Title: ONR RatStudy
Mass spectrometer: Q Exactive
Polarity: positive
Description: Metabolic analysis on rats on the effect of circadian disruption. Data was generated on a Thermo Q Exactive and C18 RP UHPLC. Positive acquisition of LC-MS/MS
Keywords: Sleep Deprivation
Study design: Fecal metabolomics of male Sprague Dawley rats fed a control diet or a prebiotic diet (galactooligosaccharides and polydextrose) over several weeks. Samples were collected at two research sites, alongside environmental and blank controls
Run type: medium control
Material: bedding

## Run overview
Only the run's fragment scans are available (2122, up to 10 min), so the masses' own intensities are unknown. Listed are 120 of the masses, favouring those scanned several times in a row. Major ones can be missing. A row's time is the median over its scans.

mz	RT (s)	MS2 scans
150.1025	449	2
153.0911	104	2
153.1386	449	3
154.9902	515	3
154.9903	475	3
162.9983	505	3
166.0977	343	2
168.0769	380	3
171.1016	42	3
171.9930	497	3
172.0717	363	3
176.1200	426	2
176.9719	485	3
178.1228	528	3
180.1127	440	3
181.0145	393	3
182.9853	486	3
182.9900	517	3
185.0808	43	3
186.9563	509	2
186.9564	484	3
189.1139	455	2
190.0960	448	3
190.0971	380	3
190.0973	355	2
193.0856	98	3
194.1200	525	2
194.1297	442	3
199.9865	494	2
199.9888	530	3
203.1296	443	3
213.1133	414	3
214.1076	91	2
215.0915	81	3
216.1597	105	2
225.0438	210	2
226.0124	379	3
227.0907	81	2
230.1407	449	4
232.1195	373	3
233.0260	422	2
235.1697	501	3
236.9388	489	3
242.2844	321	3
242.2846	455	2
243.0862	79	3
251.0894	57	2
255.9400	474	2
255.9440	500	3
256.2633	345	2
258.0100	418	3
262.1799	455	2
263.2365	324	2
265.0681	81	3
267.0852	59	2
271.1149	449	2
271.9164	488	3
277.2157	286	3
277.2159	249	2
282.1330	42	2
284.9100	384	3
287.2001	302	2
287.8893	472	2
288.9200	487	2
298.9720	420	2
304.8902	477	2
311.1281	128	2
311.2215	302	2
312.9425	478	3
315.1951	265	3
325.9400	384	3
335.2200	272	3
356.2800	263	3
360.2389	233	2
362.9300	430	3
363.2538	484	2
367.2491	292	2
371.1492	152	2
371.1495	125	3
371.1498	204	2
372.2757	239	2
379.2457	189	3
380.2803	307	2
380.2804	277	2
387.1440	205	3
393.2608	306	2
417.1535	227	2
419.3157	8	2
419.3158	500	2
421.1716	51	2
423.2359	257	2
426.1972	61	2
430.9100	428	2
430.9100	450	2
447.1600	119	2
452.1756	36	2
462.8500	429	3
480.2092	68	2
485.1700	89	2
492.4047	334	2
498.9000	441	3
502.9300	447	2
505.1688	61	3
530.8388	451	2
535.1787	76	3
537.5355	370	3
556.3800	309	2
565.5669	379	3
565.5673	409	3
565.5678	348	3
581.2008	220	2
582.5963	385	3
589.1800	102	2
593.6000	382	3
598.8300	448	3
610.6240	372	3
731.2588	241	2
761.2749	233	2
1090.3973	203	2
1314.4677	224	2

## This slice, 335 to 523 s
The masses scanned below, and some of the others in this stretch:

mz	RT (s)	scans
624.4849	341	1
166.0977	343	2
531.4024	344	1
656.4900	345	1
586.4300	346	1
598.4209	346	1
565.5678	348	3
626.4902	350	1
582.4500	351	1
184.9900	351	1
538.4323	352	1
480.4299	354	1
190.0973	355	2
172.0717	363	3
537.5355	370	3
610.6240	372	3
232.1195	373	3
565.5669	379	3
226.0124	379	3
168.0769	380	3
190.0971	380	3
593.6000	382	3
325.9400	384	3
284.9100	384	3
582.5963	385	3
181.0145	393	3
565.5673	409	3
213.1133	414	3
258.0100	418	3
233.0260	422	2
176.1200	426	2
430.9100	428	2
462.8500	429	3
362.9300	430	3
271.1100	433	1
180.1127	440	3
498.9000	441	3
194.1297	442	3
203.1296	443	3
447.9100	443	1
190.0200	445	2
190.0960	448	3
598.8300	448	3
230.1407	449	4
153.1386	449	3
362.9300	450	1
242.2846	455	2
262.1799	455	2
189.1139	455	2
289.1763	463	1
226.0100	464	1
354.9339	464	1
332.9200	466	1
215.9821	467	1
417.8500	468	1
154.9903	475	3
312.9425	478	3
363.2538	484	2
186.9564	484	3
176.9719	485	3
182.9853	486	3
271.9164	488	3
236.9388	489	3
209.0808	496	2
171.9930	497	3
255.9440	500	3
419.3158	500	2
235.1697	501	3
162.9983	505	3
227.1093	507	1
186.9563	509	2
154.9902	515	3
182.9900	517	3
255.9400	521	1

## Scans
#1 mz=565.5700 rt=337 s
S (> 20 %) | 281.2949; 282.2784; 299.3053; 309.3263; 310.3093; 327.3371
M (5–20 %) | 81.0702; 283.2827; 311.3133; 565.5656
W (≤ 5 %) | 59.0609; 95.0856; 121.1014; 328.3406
[M+H]+ of C36H72N2O2; probably N-[2-(hexadecanoylamino)ethyl]octadecanamide, CCCCCCCCCCCCCCCCCC(=O)NCCNC(=O)CCCCCCCCCCCCCCC or a near isomer. Likely class: Fatty Acyls.
Peak assignments: 565.5656: C36H73N2O2+ (precursor); 327.3371: C20H43N2O+; 310.3093: C20H40NO+; 309.3263: C20H41N2+; 299.3053: C18H39N2O+; 282.2784: C18H36NO+; 281.2949: C18H37N2+; 95.0856: C7H11+; 81.0702: C6H9+

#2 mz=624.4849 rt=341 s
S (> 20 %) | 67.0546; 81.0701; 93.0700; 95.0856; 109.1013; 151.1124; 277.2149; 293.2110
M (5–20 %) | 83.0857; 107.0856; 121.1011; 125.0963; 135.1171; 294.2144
Candidate ion formulas, none certain: C36H66NO7+, score 0.52. If C36H66NO7+: assigned ions: 293.2110 C18H29O3+, 277.2149 C18H29O2+, 151.1124 C10H15O+, 135.1171 C10H15+, 125.0963 C8H13O+, 121.1011 C9H13+, 109.1013 C8H13+, 107.0856 C8H11+, 95.0856 C7H11+, 93.0700 C7H9+, 83.0857 C6H11+, 81.0701 C6H9+, 67.0546 C5H7+. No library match.

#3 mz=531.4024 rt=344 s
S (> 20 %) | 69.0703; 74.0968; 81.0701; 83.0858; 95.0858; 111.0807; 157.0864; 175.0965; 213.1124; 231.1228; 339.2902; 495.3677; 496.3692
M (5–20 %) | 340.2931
Small ions: 157.0864 C8H13O3+, 111.0807 C7H11O+, 95.0858 C7H11+, 83.0858 C6H11+, 81.0701 C6H9+, 74.0968 C4H12N+, 69.0703 C5H9+. No formula scored well. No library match.

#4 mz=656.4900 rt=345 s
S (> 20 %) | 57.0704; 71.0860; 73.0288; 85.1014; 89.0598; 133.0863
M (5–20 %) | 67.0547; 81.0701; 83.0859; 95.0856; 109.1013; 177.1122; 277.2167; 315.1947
Likely formula C33H66O11 ([M+NH4]+, ion C33H70NO11+). A better scan would help confirm this.
Chance of each structure for C33H66O11 [M+NH4]+: CCCCCCCCCCCCCOCCOCCOCCOCCOCCOCCOCCOCCOCCC(=O)OC 0.04; CCCCCCCCCCCCCOCCOCCOCCOCCOCCOCCOCCOCCOCCOC(C)=O 0.04; CCCCCCCCCCOCCOCCOCCOCCOCCOCCOCCOCCOCCC(=O)OC(C)(C)C 0.03; none of these 0.89
Peak assignments: 315.1947: C20H27O3+; 277.2167: C18H29O2+; 177.1122: C8H17O4+; 133.0863: C6H13O3+; 109.1013: C8H13+; 95.0856: C7H11+; 89.0598: C4H9O2+; 85.1014: C6H13+; 83.0859: C6H11+; 81.0701: C6H9+; 73.0288: C3H5O2+; 71.0860: C5H11+; 67.0547: C5H7+; 57.0704: C4H9+

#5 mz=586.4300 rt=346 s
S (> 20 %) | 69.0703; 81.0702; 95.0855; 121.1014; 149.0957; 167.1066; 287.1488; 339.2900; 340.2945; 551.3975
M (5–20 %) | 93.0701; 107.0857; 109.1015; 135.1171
Candidate ion formulas, none certain: C32H60NO8+, score 0.66. If C32H60NO8+: fragments: 551.3975 C32H55O7+, 339.2900 C21H39O3+, 287.1488 C14H23O6+, 167.1066 C10H15O2+, 149.0957 C10H13O+, 135.1171 C10H15+, 121.1014 C9H13+, 109.1015 C8H13+, 107.0857 C8H11+, 95.0855 C7H11+, 93.0701 C7H9+, 81.0702 C6H9+, 69.0703 C5H9+. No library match.

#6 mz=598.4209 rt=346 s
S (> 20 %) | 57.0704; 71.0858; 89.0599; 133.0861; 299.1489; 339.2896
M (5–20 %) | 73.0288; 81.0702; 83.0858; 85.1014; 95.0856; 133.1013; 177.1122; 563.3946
Ion formula probably C30H56N5O7+. The call may need more than this one scan.
Peak assignments: 339.2896: C21H39O3+; 133.1013: C10H13+; 95.0856: C7H11+; 85.1014: C6H13+; 83.0858: C6H11+; 81.0702: C6H9+; 73.0288: C3H5O2+; 71.0858: C5H11+; 57.0704: C4H9+

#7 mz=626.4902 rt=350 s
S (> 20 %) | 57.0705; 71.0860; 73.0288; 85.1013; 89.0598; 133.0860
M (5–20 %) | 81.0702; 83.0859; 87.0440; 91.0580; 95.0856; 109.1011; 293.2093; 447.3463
Small ions: 109.1011 C8H13+, 95.0856 C7H11+, 89.0598 C4H9O2+, 87.0440 C4H7O2+, 85.1013 C6H13+, 83.0859 C6H11+, 81.0702 C6H9+, 73.0288 C3H5O2+, 71.0860 C5H11+, 57.0705 C4H9+. Possible markers: 89.0598 (polyethylene glycol unit). No formula scored well. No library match.

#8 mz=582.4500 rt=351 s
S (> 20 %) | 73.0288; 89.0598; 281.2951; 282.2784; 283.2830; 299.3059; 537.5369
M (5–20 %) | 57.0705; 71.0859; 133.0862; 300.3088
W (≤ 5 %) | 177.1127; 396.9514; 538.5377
Small ions: 133.0862 C6H13O3+, 89.0598 C4H9O2+, 73.0288 C3H5O2+, 71.0859 C5H11+, 57.0705 C4H9+. Possible markers: 133.0862 (polyethylene glycol unit), 89.0598 (polyethylene glycol unit). No formula scored well. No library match.

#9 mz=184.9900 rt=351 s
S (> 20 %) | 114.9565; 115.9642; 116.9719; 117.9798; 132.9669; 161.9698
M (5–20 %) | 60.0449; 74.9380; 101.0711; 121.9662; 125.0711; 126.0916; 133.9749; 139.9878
Likely inorganic or metal-containing ion.

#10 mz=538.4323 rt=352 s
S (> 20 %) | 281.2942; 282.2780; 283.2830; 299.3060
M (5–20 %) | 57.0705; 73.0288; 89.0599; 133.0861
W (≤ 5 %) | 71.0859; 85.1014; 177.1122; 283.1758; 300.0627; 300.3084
Ion formula probably C28H60NO8+.
Peak assignments: 282.2780: C18H36NO+; 73.0288: C3H5O2+; 71.0859: C5H11+; 57.0705: C4H9+

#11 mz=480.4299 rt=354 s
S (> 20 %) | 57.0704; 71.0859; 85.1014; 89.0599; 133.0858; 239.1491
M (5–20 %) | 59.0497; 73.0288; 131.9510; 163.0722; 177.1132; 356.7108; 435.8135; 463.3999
Small ions: 89.0599 C4H9O2+, 85.1014 C6H13+, 73.0288 C3H5O2+, 71.0859 C5H11+, 59.0497 C3H7O+, 57.0704 C4H9+. Possible markers: 89.0599 (polyethylene glycol unit). No formula scored well. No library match.

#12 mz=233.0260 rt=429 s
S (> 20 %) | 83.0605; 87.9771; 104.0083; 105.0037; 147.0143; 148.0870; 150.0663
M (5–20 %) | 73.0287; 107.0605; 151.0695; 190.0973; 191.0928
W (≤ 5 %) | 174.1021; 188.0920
Small ions: 73.0287 C3H5O2+. No formula scored well. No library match.

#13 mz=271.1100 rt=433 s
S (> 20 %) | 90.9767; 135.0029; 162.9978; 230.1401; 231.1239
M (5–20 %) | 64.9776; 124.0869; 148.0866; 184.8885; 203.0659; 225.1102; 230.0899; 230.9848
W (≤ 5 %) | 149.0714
No formula scored well. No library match.

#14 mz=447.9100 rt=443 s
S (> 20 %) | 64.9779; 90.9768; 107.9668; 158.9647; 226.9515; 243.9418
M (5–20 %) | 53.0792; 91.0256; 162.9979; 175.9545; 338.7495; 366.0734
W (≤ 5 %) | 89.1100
Likely inorganic or metal-containing ion.

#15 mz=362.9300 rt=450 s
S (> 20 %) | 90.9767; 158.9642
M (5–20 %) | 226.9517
Likely salt cluster ion.

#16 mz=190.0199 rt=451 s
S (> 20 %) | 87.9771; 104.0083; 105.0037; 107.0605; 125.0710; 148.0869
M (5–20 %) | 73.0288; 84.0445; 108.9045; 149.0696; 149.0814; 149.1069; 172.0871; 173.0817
No formula scored well. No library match.

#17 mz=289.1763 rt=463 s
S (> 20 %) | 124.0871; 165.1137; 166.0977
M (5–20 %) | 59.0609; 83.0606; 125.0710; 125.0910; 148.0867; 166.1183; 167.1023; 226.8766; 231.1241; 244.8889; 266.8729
Small ions: 148.0867 C8H10N3+, 83.0606 C4H7N2+, 59.0609 C2H7N2+. Candidate ion formulas, none certain: C14H21N6O+, score 0.16. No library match.

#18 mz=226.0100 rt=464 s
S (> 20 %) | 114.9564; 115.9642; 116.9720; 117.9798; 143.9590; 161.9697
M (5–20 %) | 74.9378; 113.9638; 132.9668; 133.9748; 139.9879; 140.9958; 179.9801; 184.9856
Likely inorganic or metal-containing ion.

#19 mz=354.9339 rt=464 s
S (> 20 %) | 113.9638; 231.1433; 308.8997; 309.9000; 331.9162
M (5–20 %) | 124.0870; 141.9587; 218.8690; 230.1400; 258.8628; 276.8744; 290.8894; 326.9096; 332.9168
Likely inorganic or metal-containing ion.

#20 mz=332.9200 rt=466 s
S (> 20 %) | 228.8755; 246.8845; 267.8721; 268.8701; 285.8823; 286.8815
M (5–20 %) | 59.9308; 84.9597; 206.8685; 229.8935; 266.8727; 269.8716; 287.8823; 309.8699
Likely inorganic or metal-containing ion.

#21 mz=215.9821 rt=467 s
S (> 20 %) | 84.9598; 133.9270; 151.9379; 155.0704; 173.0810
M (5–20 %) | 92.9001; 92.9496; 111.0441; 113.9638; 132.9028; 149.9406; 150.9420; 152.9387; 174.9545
Likely inorganic or metal-containing ion.

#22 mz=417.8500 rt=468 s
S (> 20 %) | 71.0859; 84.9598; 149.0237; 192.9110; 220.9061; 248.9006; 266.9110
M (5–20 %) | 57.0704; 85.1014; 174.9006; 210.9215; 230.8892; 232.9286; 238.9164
Likely inorganic or metal-containing ion.

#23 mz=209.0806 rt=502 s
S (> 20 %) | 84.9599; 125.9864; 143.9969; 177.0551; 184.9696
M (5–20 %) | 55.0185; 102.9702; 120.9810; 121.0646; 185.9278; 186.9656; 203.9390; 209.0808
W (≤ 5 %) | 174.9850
Ion formula probably C11H13O4+. The call may need more than this one scan. Some main peaks are unassigned, so the spectrum may be mixed.

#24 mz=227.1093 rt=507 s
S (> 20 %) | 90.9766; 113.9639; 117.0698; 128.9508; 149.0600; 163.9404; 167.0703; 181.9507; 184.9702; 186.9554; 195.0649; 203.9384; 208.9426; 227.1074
No formula scored well. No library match.

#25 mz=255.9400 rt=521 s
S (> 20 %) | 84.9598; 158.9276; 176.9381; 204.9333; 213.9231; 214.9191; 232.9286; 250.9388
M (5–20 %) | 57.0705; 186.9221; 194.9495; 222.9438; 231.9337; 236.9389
Likely inorganic or metal-containing ion.

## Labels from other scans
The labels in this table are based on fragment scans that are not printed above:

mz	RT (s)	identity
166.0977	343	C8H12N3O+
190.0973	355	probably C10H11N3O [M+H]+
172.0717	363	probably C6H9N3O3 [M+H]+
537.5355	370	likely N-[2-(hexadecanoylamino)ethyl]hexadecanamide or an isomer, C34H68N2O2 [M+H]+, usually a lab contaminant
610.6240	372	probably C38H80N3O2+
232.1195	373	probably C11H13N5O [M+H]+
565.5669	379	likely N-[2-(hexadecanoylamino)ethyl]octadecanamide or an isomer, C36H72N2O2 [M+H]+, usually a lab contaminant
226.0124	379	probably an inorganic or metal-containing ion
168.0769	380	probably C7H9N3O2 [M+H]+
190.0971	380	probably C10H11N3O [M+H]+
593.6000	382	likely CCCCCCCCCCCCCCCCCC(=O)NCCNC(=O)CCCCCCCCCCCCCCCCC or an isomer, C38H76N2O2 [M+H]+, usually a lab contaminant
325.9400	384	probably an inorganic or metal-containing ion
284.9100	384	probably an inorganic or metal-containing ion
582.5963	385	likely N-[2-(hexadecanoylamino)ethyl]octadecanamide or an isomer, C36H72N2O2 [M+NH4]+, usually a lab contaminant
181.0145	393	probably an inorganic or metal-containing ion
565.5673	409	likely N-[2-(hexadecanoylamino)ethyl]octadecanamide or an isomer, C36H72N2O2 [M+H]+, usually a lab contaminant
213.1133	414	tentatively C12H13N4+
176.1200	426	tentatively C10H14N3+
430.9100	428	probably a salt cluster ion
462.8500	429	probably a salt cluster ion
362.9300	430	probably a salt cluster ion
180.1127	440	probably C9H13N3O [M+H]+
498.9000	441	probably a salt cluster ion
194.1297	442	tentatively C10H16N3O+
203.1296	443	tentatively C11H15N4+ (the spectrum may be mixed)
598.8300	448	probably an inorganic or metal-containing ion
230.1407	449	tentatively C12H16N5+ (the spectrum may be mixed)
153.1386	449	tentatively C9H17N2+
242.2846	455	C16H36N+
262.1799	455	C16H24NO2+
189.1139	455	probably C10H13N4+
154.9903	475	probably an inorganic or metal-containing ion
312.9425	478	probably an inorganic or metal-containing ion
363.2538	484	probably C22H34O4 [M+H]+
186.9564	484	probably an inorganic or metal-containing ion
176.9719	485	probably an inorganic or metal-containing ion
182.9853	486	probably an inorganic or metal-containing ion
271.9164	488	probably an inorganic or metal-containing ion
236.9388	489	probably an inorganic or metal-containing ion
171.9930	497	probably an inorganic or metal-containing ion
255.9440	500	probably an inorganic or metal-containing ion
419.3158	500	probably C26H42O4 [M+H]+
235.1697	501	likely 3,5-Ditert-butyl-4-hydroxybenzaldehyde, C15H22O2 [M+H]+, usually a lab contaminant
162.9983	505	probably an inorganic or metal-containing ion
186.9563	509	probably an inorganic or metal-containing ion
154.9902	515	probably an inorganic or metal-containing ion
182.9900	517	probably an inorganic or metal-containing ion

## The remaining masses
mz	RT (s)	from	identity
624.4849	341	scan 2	no label
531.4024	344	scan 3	no label
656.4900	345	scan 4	probably C33H66O11 [M+NH4]+
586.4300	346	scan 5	no label
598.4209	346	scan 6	tentatively C30H56N5O7+
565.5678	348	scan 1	likely N-[2-(hexadecanoylamino)ethyl]octadecanamide or an isomer, C36H72N2O2 [M+H]+, usually a lab contaminant
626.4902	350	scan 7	no label
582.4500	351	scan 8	no label
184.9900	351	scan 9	probably an inorganic or metal-containing ion
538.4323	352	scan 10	tentatively C28H60NO8+
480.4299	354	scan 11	no label
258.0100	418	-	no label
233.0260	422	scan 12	no label
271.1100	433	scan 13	no label
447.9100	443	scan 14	probably an inorganic or metal-containing ion
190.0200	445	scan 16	no label
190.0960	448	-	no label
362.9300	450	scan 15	probably a salt cluster ion
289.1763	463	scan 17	no label
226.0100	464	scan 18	probably an inorganic or metal-containing ion
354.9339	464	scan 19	probably an inorganic or metal-containing ion
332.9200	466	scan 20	probably an inorganic or metal-containing ion
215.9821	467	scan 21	probably an inorganic or metal-containing ion
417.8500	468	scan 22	probably an inorganic or metal-containing ion
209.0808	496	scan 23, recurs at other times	tentatively C11H13O4+ (the spectrum may be mixed) (perhaps background, or a peak's tail)
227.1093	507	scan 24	no label
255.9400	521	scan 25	probably an inorganic or metal-containing ion